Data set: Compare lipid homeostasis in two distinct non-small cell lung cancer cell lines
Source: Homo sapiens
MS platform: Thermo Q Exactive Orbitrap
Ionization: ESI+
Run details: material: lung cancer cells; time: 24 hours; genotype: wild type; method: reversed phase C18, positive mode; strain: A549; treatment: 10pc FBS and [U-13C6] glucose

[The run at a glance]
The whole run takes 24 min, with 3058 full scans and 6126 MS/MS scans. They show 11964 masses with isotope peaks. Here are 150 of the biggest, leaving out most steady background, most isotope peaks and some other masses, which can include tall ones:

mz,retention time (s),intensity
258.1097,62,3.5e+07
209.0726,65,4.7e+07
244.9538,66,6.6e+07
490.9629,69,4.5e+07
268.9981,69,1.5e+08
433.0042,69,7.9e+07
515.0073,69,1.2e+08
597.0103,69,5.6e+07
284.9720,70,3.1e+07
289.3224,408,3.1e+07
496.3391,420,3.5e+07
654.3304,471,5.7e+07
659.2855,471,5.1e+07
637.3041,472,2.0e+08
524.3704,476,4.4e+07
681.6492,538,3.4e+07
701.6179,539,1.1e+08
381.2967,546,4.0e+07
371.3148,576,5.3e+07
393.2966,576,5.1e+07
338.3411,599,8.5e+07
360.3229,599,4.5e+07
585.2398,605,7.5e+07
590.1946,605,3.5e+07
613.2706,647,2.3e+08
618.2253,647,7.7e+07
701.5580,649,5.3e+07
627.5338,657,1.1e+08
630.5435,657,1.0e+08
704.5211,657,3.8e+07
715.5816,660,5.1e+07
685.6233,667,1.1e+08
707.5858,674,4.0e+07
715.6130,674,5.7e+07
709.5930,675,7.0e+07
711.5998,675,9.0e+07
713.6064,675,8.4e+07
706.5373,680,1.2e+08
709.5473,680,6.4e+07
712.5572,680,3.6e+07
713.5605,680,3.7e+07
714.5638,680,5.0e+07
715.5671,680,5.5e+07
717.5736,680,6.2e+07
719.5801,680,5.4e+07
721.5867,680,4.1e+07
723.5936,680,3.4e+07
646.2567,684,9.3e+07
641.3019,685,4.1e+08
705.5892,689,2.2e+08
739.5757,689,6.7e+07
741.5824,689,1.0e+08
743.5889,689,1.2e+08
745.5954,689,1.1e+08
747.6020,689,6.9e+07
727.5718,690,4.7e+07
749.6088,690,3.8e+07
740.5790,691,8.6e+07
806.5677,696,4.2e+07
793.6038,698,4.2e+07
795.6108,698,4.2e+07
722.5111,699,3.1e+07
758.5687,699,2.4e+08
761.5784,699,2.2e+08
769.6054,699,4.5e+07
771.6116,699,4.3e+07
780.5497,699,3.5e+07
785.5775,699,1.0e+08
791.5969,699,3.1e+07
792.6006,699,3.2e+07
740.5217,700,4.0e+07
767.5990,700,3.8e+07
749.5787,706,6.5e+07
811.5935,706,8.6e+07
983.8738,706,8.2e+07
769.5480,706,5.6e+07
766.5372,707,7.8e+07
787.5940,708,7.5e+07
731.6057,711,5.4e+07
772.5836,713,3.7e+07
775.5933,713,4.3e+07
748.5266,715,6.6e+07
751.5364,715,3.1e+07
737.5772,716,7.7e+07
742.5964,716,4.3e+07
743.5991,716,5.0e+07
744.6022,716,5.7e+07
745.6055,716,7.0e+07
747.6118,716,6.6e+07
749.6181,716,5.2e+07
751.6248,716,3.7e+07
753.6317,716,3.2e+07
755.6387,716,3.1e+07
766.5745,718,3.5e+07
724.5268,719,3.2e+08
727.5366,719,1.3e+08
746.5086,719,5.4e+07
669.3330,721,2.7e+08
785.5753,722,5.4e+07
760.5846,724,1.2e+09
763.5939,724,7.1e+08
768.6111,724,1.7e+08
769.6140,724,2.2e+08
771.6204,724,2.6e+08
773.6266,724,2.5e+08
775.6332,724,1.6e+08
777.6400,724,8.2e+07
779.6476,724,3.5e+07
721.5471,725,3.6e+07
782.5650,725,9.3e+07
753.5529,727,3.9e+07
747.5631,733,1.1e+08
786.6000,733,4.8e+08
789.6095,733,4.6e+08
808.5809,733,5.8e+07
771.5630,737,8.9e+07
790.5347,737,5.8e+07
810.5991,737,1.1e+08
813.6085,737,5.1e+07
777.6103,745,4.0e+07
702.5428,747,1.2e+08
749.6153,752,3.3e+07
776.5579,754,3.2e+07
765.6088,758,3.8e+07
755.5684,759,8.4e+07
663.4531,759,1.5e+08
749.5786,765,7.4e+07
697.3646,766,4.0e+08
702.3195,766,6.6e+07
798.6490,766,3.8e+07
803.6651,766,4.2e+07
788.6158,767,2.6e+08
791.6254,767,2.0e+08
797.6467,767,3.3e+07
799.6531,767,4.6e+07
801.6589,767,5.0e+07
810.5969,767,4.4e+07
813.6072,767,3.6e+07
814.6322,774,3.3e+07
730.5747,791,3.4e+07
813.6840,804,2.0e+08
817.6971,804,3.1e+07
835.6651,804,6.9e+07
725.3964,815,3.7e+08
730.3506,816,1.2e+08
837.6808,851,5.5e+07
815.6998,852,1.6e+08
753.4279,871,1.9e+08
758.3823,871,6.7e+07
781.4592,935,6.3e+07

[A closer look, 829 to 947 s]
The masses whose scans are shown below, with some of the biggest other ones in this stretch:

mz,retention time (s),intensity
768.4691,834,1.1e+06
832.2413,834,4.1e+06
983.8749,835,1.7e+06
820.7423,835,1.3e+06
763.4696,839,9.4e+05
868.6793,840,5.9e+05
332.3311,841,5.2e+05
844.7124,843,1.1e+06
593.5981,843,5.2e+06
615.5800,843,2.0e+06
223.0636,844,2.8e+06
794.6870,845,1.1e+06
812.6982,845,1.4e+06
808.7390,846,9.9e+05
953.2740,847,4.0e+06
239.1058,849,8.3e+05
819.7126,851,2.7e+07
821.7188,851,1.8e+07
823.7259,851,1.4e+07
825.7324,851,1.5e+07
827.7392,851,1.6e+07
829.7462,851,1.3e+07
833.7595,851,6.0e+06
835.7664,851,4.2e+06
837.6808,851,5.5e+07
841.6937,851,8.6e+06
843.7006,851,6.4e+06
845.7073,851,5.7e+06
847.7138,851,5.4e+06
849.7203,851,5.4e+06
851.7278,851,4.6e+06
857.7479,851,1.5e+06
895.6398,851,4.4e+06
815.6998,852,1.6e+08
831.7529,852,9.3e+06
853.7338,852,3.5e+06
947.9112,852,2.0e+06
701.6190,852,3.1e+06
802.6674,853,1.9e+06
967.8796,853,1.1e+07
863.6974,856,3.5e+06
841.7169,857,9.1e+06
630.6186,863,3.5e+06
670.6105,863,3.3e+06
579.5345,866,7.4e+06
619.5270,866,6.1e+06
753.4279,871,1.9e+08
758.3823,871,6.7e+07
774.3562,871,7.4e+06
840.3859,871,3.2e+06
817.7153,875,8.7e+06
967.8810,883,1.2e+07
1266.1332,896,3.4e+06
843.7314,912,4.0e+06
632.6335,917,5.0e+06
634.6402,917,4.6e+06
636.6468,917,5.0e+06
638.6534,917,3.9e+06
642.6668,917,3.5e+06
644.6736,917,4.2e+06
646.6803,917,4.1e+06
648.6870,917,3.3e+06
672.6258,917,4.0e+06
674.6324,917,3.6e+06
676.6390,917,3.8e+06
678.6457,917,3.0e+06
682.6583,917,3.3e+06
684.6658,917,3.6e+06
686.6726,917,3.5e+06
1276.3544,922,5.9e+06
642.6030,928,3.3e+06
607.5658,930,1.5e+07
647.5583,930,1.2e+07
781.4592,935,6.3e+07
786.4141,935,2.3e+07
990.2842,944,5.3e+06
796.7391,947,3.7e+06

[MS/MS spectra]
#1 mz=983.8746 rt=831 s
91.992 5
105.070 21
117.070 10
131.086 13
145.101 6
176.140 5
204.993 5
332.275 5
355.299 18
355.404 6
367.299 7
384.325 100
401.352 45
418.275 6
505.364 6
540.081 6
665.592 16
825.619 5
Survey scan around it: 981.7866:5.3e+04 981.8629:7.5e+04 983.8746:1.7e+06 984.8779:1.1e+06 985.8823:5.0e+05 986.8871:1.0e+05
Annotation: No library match. Formula: undetermined. Small ions: 145.101 C11H13+, 131.086 C10H11+, 117.070 C9H9+, 105.070 C8H9+.

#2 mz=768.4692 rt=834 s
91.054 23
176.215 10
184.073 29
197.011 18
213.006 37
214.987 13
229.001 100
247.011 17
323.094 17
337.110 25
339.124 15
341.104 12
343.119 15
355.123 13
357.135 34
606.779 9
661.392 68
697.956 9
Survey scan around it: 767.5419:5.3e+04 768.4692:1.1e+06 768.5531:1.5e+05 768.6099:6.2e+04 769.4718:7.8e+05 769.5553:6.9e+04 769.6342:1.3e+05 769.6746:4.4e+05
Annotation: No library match. Formula: undetermined. Small ions: 91.054 C7H7+.

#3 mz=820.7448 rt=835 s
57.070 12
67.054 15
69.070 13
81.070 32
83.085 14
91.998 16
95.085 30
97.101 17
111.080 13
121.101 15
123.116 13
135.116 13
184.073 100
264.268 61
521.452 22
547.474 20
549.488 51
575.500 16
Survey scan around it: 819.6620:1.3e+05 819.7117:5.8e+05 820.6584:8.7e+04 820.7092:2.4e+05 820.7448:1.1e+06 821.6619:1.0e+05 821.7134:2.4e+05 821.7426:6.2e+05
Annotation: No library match. Formula: undetermined. Small ions: 135.116 C10H15+, 123.116 C9H15+, 121.101 C9H13+, 111.080 C7H11O+, 97.101 C7H13+, 95.085 C7H11+, 83.085 C6H11+, 81.070 C6H9+, 69.070 C5H9+, 67.054 C5H7+, 57.070 C4H9+.

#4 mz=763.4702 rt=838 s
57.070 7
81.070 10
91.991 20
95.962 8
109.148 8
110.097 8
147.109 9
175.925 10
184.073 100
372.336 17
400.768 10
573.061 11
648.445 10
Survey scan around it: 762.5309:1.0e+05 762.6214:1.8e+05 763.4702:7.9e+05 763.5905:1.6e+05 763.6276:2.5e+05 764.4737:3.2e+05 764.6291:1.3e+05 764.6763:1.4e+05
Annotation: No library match. Formula: undetermined. Small ions: 81.070 C6H9+, 57.070 C4H9+.

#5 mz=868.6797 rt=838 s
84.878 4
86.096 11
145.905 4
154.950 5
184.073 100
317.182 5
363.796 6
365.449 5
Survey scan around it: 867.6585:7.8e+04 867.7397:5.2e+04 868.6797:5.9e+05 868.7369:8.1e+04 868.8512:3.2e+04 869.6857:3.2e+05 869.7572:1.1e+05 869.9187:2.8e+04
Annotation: PC 42:3, C50H94NO8P, [M+H]+; phosphatidylcholine by its class-specific fragments.
Assigned peaks:
- 184.073 C5H15NO4P+
- 86.096 C5H12N+

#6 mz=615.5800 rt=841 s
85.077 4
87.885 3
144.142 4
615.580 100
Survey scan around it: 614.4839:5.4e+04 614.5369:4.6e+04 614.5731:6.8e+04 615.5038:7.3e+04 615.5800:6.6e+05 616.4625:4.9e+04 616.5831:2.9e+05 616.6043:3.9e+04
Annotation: Ion formula C38H76N2NaO2+; adduct and structure open. Another ion of the same compound would help confirm this.

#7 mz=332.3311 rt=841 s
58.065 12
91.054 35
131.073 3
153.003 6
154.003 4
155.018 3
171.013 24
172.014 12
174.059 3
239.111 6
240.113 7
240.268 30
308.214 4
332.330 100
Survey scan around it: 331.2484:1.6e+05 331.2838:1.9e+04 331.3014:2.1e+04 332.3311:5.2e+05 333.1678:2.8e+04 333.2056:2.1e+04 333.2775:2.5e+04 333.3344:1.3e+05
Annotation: Benzyl-dimethyl-tetradecylammonium, CCCCCCCCCCCCCC[N+](C)(C)Cc1ccccc1 or a close isomer (C23H42N, [M]+). Likely class: Benzene and substituted derivatives.
Ranked candidates for C23H42N [M]+:
- Benzyl-dimethyl-tetradecylammonium, CCCCCCCCCCCCCC[N+](C)(C)Cc1ccccc1, p=48%
- other, p=52%
Assigned peaks:
- 332.330 C23H42N+ precursor
- 240.268 C16H34N+ loss of C7H8
- 91.054 C7H7+
- 58.065 C3H8N+

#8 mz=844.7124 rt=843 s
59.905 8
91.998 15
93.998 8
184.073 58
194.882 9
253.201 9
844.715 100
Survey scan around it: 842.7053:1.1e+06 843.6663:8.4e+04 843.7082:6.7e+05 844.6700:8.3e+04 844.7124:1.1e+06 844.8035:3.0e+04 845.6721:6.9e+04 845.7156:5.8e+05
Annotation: ether phosphatidylcholine; PC O-41:1; C49H98NO7P; [M+H]+.
Assigned peaks:
- 844.715 C49H99NO7P+ precursor
- 184.073 C5H15NO4P+
- 91.998 CH2NO4+

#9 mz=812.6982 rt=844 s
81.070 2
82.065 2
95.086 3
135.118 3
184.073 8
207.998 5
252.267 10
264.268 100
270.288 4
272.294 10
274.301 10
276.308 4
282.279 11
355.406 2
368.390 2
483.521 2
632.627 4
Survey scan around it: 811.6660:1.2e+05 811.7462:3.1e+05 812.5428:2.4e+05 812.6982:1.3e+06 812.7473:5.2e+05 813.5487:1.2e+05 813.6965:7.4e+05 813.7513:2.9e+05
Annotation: Lipid: HexCer 18:1;O2/24:0 (C48H93NO8, [M+H]+).
Assigned peaks:
- 282.279 C18H36NO+
- 272.294 C17H38NO+
- 264.268 C18H34N+
- 252.267 C17H34N+

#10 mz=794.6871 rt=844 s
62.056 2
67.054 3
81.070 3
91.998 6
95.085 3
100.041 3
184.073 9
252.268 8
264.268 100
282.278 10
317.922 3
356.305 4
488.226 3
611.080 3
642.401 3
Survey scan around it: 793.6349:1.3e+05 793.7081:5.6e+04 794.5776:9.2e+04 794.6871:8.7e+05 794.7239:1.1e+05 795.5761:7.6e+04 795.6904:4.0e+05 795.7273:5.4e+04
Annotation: Ion C48H92NO7+, likely [M+H-H2O]+ of C48H93NO8; structure open.
Assigned peaks:
- 282.278 C18H36NO+
- 264.268 C18H34N+
- 252.268 C17H34N+
- 91.998 CH2NO4+

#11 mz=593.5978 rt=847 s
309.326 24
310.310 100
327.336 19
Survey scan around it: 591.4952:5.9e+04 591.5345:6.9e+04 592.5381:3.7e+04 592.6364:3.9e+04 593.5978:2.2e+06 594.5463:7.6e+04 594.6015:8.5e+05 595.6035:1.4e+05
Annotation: [M+H]+ of C38H76N2O2; probably CCCCCCCCCCCCCCCCCC(=O)NCCNC(=O)CCCCCCCCCCCCCCCCC or a near isomer.
Assigned peaks:
- 327.336 C20H43N2O+
- 310.310 C20H40NO+
- 309.326 C20H41N2+

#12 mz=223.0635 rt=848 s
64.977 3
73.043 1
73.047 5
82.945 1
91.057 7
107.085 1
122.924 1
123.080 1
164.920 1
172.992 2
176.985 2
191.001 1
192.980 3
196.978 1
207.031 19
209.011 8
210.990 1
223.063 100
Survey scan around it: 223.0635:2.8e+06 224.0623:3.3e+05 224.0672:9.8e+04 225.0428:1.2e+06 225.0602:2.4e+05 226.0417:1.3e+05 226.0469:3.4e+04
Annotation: Reads as siloxane background ion.

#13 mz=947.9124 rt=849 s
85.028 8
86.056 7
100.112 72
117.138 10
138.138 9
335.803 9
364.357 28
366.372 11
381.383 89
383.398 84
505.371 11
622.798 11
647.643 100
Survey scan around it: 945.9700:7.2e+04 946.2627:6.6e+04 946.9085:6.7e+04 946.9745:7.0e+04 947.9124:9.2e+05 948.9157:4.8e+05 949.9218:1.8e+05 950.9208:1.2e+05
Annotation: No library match. Formula: undetermined. Small ions: 117.138 C6H17N2+, 100.112 C6H14N+, 85.028 C4H5O2+.

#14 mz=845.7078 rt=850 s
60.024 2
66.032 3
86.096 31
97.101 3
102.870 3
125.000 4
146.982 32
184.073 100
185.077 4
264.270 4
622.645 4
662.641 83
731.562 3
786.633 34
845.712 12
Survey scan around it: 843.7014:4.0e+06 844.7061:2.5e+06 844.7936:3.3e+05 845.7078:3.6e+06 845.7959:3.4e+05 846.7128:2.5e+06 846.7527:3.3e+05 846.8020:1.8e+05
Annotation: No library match. Formula: undetermined. Neutral losses: C3H9N to 786.633. Small ions: 86.096 C5H12N+.

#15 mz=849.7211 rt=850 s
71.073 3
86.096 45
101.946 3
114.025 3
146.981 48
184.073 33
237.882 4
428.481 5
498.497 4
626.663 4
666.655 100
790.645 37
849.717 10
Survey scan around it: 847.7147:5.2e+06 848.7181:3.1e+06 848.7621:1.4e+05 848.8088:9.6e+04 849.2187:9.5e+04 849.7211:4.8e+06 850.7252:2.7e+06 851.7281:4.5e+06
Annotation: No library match. Formula: undetermined. Neutral losses: C3H9N to 790.645. Small ions: 86.096 C5H12N+.

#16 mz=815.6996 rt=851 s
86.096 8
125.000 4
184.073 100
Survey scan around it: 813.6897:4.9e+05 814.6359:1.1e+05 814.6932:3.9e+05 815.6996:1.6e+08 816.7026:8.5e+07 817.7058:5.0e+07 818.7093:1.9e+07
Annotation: SM 42:1;O2, C47H95N2O6P, [M+H]+; sphingomyelin by its class-specific fragments. Only the total of carbons and double bonds is known.
Assigned peaks:
- 184.073 C5H15NO4P+
- 86.096 C5H12N+

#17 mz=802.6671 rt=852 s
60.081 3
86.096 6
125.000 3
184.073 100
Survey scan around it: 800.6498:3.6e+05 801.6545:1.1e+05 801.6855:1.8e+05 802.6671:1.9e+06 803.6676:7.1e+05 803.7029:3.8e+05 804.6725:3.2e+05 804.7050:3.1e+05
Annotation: ether phosphatidylcholine; PC O-38:1; C46H92NO7P; [M+H]+.
Assigned peaks:
- 184.073 C5H15NO4P+
- 86.096 C5H12N+

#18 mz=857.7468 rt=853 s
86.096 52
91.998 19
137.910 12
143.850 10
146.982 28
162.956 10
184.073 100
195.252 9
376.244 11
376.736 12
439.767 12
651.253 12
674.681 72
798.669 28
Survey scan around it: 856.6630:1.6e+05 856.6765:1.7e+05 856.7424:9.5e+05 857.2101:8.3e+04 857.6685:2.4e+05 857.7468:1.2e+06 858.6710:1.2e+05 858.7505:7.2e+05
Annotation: Ion C50H102N2O6P+, likely [M+H]+ of C50H101N2O6P; structure open.
Assigned peaks:
- 798.669 C47H93NO6P+ loss of C3H9N
- 674.681 C45H88NO2+
- 184.073 C5H15NO4P+
- 86.096 C5H12N+

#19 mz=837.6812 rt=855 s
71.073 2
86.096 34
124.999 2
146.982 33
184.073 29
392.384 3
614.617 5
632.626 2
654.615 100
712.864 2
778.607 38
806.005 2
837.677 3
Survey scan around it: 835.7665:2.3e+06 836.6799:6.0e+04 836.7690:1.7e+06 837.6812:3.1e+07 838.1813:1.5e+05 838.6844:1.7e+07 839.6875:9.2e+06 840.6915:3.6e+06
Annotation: Elutes with scan 16, and the two masses fit one molecule, C47H95N2O6P, as [M+H]+ there and [M+Na]+ here. Likely the lipid SM 42:1;O2 (C47H95N2O6P, [M+Na]+).
Assigned peaks:
- 837.677 C47H95N2NaO6P+ precursor
- 778.607 C44H86NNaO6P+ loss of C3H9N
- 146.982 C2H5NaO4P+
- 86.096 C5H12N+

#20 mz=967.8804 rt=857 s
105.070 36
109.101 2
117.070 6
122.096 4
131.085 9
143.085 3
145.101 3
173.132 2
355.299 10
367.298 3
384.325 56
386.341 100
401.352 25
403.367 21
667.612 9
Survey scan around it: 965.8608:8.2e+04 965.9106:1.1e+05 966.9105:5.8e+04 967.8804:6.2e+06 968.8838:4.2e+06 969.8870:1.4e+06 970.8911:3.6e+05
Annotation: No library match. Formula: undetermined. Small ions: 131.085 C10H11+, 117.070 C9H9+, 105.070 C8H9+.

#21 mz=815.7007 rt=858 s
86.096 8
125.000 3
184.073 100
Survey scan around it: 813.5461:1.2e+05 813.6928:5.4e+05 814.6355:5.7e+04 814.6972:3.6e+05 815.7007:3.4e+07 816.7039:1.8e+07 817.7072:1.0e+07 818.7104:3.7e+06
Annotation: Lipid SM 42:1;O2 (C47H95N2O6P, [M+H]+); chains and positions are not fixed.
Assigned peaks:
- 184.073 C5H15NO4P+
- 86.096 C5H12N+

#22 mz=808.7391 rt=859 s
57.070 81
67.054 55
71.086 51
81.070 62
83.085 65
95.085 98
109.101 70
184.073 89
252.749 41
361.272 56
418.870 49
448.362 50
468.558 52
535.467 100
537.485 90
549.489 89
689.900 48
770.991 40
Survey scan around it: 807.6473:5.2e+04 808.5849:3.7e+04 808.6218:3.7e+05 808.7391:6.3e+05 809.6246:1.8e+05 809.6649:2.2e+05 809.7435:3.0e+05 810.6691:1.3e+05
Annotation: The ion is best explained as C50H98NO6+.
Assigned peaks:
- 549.489 C35H65O4+
- 537.485 C34H65O4+
- 448.362 C24H50NO6+
- 361.272 C23H37O3+
- 109.101 C8H13+
- 95.085 C7H11+
- 83.085 C6H11+
- 81.070 C6H9+
- 71.086 C5H11+
- 67.054 C5H7+
- 57.070 C4H9+

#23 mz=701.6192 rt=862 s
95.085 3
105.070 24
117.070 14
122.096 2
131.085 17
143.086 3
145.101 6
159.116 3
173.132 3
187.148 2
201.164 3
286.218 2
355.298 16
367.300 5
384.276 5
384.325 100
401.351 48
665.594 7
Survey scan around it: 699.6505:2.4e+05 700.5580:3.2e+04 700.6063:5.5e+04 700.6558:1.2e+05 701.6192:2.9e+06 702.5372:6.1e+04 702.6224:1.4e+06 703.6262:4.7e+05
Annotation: Ion formula probably C44H81N2O4+.
Ranked candidates for C44H80N2O4 [M+H]+:
- CCCCCCC(O)CCCCCCCCCCC(=O)NCc1cccc(CNC(=O)CCCCCCCCCCC(O)CCCCCC)c1, p=47%
- other, p=53%
Assigned peaks:
- 401.351 C26H45N2O+
- 384.325 C26H42NO+
- 367.300 C26H39O+
- 355.298 C25H39O+
- 145.101 C11H13+
- 131.085 C10H11+
- 117.070 C9H9+
- 105.070 C8H9+

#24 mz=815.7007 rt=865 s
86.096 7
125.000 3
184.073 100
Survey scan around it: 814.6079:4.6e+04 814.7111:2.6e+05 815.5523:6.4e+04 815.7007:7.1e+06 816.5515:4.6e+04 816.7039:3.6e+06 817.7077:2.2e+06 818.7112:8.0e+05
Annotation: sphingomyelin; SM 42:1;O2; C47H95N2O6P; [M+H]+.
Assigned peaks:
- 184.073 C5H15NO4P+
- 86.096 C5H12N+

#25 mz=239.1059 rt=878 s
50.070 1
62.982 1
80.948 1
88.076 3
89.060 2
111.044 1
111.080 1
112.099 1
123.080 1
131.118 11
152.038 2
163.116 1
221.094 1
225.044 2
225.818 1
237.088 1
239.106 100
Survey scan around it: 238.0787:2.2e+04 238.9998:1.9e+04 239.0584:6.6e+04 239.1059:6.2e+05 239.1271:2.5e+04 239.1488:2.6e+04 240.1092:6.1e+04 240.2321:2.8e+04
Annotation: [M+H]+ of C8H18N2O4S: 4-(2-Hydroxyethyl)-1-piperazineethanesulfonic acid, O=S(=O)(O)CCN1CCN(CCO)CC1. Likely class: Diazinanes.
Ranked candidates for C8H18N2O4S [M+H]+:
- 4-(2-Hydroxyethyl)-1-piperazineethanesulfonic acid, O=S(=O)(O)CCN1CCN(CCO)CC1, p=97%
- other, p=3%
Assigned peaks:
- 239.106 C8H19N2O4S+ precursor
- 221.094 C8H17N2O3S+ loss of H2O
- 152.038 C4H10NO3S+ loss of C4H9NO
- 131.118 C6H15N2O+ (piece *N1CCN(CCO)CC1)
- 123.080 C8H11O+
- 111.080 C7H11O+
- 111.044 C6H7O2+
- 89.060 C4H9O2+
- 88.076 C4H10NO+

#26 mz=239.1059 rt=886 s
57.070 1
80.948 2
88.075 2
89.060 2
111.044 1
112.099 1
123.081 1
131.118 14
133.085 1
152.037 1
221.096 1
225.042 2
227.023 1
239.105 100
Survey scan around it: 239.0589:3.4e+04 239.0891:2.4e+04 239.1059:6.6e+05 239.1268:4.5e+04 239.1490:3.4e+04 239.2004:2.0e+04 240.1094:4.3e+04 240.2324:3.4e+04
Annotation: [M+H]+ of C8H18N2O4S: 4-(2-Hydroxyethyl)-1-piperazineethanesulfonic acid, O=S(=O)(O)CCN1CCN(CCO)CC1. Likely class: Diazinanes.
Ranked candidates for C8H18N2O4S [M+H]+:
- 4-(2-Hydroxyethyl)-1-piperazineethanesulfonic acid, O=S(=O)(O)CCN1CCN(CCO)CC1, p=98%
- other, p=2%
Assigned peaks:
- 239.105 C8H19N2O4S+ precursor
- 221.096 C8H17N2O3S+ loss of H2O
- 152.037 C4H10NO3S+ loss of C4H9NO
- 133.085 C6H13O3+
- 131.118 C6H15N2O+ (piece *N1CCN(CCO)CC1)
- 123.081 C8H11O+
- 111.044 C6H7O2+
- 89.060 C4H9O2+
- 88.075 C4H10NO+
- 57.070 C4H9+

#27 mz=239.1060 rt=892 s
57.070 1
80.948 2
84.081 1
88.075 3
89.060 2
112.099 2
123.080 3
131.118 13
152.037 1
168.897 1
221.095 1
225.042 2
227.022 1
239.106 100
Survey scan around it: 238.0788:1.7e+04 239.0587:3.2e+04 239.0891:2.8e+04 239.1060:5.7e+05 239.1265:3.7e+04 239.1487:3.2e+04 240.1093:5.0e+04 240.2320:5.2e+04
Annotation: [M+H]+ of C8H18N2O4S: 4-(2-Hydroxyethyl)-1-piperazineethanesulfonic acid, O=S(=O)(O)CCN1CCN(CCO)CC1. Likely class: Diazinanes.
Ranked candidates for C8H18N2O4S [M+H]+:
- 4-(2-Hydroxyethyl)-1-piperazineethanesulfonic acid, O=S(=O)(O)CCN1CCN(CCO)CC1, p=98%
- other, p=2%
Assigned peaks:
- 239.106 C8H19N2O4S+ precursor
- 221.095 C8H17N2O3S+ loss of H2O
- 152.037 C4H10NO3S+ loss of C4H9NO
- 131.118 C6H15N2O+ (piece *N1CCN(CCO)CC1)
- 123.080 C8H11O+
- 89.060 C4H9O2+
- 88.075 C4H10NO+
- 84.081 C5H10N+
- 57.070 C4H9+

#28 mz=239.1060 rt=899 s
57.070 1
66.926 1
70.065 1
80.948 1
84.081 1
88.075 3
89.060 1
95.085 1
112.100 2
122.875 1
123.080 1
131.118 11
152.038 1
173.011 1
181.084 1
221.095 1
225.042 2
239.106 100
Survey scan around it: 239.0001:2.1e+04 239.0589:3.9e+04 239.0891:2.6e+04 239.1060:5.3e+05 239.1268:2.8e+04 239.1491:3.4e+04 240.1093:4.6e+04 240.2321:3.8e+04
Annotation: [M+H]+ of C8H18N2O4S: 4-(2-Hydroxyethyl)-1-piperazineethanesulfonic acid, O=S(=O)(O)CCN1CCN(CCO)CC1. Likely class: Diazinanes.
Ranked candidates for C8H18N2O4S [M+H]+:
- 4-(2-Hydroxyethyl)-1-piperazineethanesulfonic acid, O=S(=O)(O)CCN1CCN(CCO)CC1, p=96%
- other, p=4%
Assigned peaks:
- 239.106 C8H19N2O4S+ precursor
- 221.095 C8H17N2O3S+ loss of H2O
- 152.038 C4H10NO3S+ loss of C4H9NO
- 131.118 C6H15N2O+ (piece *N1CCN(CCO)CC1)
- 123.080 C8H11O+
- 95.085 C7H11+
- 89.060 C4H9O2+
- 88.075 C4H10NO+
- 84.081 C5H10N+
- 70.065 C4H8N+
- 57.070 C4H9+

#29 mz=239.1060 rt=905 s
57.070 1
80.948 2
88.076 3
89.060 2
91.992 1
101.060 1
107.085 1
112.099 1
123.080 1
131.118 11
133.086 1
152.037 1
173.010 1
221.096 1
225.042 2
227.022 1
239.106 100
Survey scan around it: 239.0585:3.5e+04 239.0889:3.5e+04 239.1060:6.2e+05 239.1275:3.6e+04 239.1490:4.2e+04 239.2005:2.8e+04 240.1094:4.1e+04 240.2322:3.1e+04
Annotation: [M+H]+ of C8H18N2O4S: 4-(2-Hydroxyethyl)-1-piperazineethanesulfonic acid, O=S(=O)(O)CCN1CCN(CCO)CC1.
Ranked candidates for C8H18N2O4S [M+H]+:
- 4-(2-Hydroxyethyl)-1-piperazineethanesulfonic acid, O=S(=O)(O)CCN1CCN(CCO)CC1, p=97%
- other, p=3%
Assigned peaks:
- 239.106 C8H19N2O4S+ precursor
- 221.096 C8H17N2O3S+ loss of H2O
- 152.037 C4H10NO3S+ loss of C4H9NO
- 133.086 C6H13O3+
- 131.118 C6H15N2O+ (piece *N1CCN(CCO)CC1)
- 123.080 C8H11O+
- 107.085 C8H11+
- 101.060 C5H9O2+
- 89.060 C4H9O2+
- 88.076 C4H10NO+
- 57.070 C4H9+

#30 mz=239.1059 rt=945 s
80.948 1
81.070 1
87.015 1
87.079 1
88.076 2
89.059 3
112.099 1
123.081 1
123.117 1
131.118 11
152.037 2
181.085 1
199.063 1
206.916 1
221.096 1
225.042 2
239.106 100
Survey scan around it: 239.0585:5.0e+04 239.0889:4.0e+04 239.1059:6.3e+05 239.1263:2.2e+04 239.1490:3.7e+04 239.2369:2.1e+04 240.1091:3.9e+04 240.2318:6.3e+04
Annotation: [M+H]+ of C8H18N2O4S: 4-(2-Hydroxyethyl)-1-piperazineethanesulfonic acid, O=S(=O)(O)CCN1CCN(CCO)CC1. Likely class: Diazinanes.
Ranked candidates for C8H18N2O4S [M+H]+:
- 4-(2-Hydroxyethyl)-1-piperazineethanesulfonic acid, O=S(=O)(O)CCN1CCN(CCO)CC1, p=97%
- other, p=3%
Assigned peaks:
- 239.106 C8H19N2O4S+ precursor
- 221.096 C8H17N2O3S+ loss of H2O
- 152.037 C4H10NO3S+ loss of C4H9NO
- 131.118 C6H15N2O+ (piece *N1CCN(CCO)CC1)
- 123.081 C8H11O+
- 89.059 C4H9O2+
- 88.076 C4H10NO+
- 87.079 C5H11O+
- 81.070 C6H9+

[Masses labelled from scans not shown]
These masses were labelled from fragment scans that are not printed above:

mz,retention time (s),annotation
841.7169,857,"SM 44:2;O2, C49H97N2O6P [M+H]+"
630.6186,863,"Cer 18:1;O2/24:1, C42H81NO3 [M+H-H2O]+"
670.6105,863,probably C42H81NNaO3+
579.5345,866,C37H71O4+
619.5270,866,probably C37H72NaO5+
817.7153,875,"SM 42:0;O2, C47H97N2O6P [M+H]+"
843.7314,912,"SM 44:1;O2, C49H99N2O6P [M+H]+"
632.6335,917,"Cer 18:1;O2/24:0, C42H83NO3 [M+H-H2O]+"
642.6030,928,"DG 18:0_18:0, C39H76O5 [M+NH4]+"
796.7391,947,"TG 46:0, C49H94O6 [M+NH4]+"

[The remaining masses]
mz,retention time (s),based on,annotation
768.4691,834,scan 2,unassigned
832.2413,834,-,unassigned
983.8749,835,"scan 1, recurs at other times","unassigned (perhaps background, or a peak's tail)"
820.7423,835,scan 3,unassigned
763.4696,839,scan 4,unassigned
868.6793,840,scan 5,"PC 42:3, C50H94NO8P [M+H]+"
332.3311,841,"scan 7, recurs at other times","Benzyl-dimethyl-tetradecylammonium or an isomer, C23H42N [M]+, usually a lab contaminant (perhaps background, or a peak's tail)"
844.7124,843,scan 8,"PC O-41:1, C49H98NO7P [M+H]+"
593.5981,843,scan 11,"likely CCCCCCCCCCCCCCCCCC(=O)NCCNC(=O)CCCCCCCCCCCCCCCCC or an isomer, C38H76N2O2 [M+H]+, usually a lab contaminant"
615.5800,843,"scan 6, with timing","probably [M+Na]+ of the molecule that gives 593.5981 (C38H76N2O2), usually a lab contaminant"
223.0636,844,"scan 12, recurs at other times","probably a siloxane background ion (perhaps background, or a peak's tail)"
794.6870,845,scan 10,probably C48H93NO8 [M+H-H2O]+
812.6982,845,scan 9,"HexCer 18:1;O2/24:0, C48H93NO8 [M+H]+"
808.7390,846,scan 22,C50H98NO6+
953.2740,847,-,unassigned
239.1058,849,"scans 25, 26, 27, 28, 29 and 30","4-(2-Hydroxyethyl)-1-piperazineethanesulfonic acid, C8H18N2O4S [M+H]+, usually a lab contaminant"
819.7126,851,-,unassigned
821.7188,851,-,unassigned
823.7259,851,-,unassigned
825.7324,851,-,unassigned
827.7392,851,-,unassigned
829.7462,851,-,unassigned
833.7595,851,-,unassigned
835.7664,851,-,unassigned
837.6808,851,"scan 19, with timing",probably [M+Na]+ of the molecule that gives 815.6998 (SM 42:1;O2)
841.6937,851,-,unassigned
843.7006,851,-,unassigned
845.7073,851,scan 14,unassigned
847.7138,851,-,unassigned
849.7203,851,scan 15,unassigned
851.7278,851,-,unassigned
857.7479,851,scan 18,probably C50H101N2O6P [M+H]+
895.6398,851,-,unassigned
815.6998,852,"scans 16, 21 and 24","SM 42:1;O2, C47H95N2O6P [M+H]+"
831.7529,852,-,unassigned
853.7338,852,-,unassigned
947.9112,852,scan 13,unassigned
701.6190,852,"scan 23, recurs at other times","tentatively C44H81N2O4+ (perhaps background, or a peak's tail)"
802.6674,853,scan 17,"PC O-38:1, C46H92NO7P [M+H]+"
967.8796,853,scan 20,unassigned
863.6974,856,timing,probably [M+Na]+ of the molecule that gives 841.7169 (SM 44:2;O2)
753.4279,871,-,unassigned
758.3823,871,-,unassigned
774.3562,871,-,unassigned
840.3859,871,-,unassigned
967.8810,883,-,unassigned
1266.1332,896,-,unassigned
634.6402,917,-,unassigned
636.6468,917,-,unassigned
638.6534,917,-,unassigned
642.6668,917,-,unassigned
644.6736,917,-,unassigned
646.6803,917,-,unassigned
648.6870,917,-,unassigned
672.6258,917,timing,probably [M+Na]+ of the molecule that gives 632.6335 (Cer 18:1;O2/24:0)
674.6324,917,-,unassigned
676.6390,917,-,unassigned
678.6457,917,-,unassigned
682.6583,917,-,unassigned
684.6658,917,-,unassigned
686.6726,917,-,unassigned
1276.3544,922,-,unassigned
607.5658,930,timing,probably [M+H-H2O]+ of the molecule that gives 642.6030 (DG 18:0_18:0)
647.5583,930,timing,probably [M+Na]+ of the molecule that gives 642.6030 (DG 18:0_18:0)
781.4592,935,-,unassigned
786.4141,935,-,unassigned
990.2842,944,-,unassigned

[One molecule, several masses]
- At 843 s, 2 masses probably come from one molecule, likely CCCCCCCCCCCCCCCCCC(=O)NCCNC(=O)CCCCCCCCCCCCCCCCC or an isomer (C38H76N2O2), usually a lab contaminant: 593.5981 [M+H]+ and 615.5800 [M+Na]+.
- At 852 s, 2 masses probably come from one molecule, SM 42:1;O2 (C47H95N2O6P): 815.6998 [M+H]+ and 837.6808 [M+Na]+.
- At 857 s, 2 masses probably come from one molecule, SM 44:2;O2 (C49H97N2O6P): 841.7169 [M+H]+ and 863.6974 [M+Na]+.
- At 917 s, 2 masses probably come from one molecule, Cer 18:1;O2/24:0 (C42H83NO3): 632.6335 [M+H-H2O]+ and 672.6258 [M+Na]+.
- At 928 s, 3 masses probably come from one molecule, DG 18:0_18:0 (C39H76O5): 642.6030 [M+NH4]+, 647.5583 [M+Na]+ and 607.5658 [M+H-H2O]+.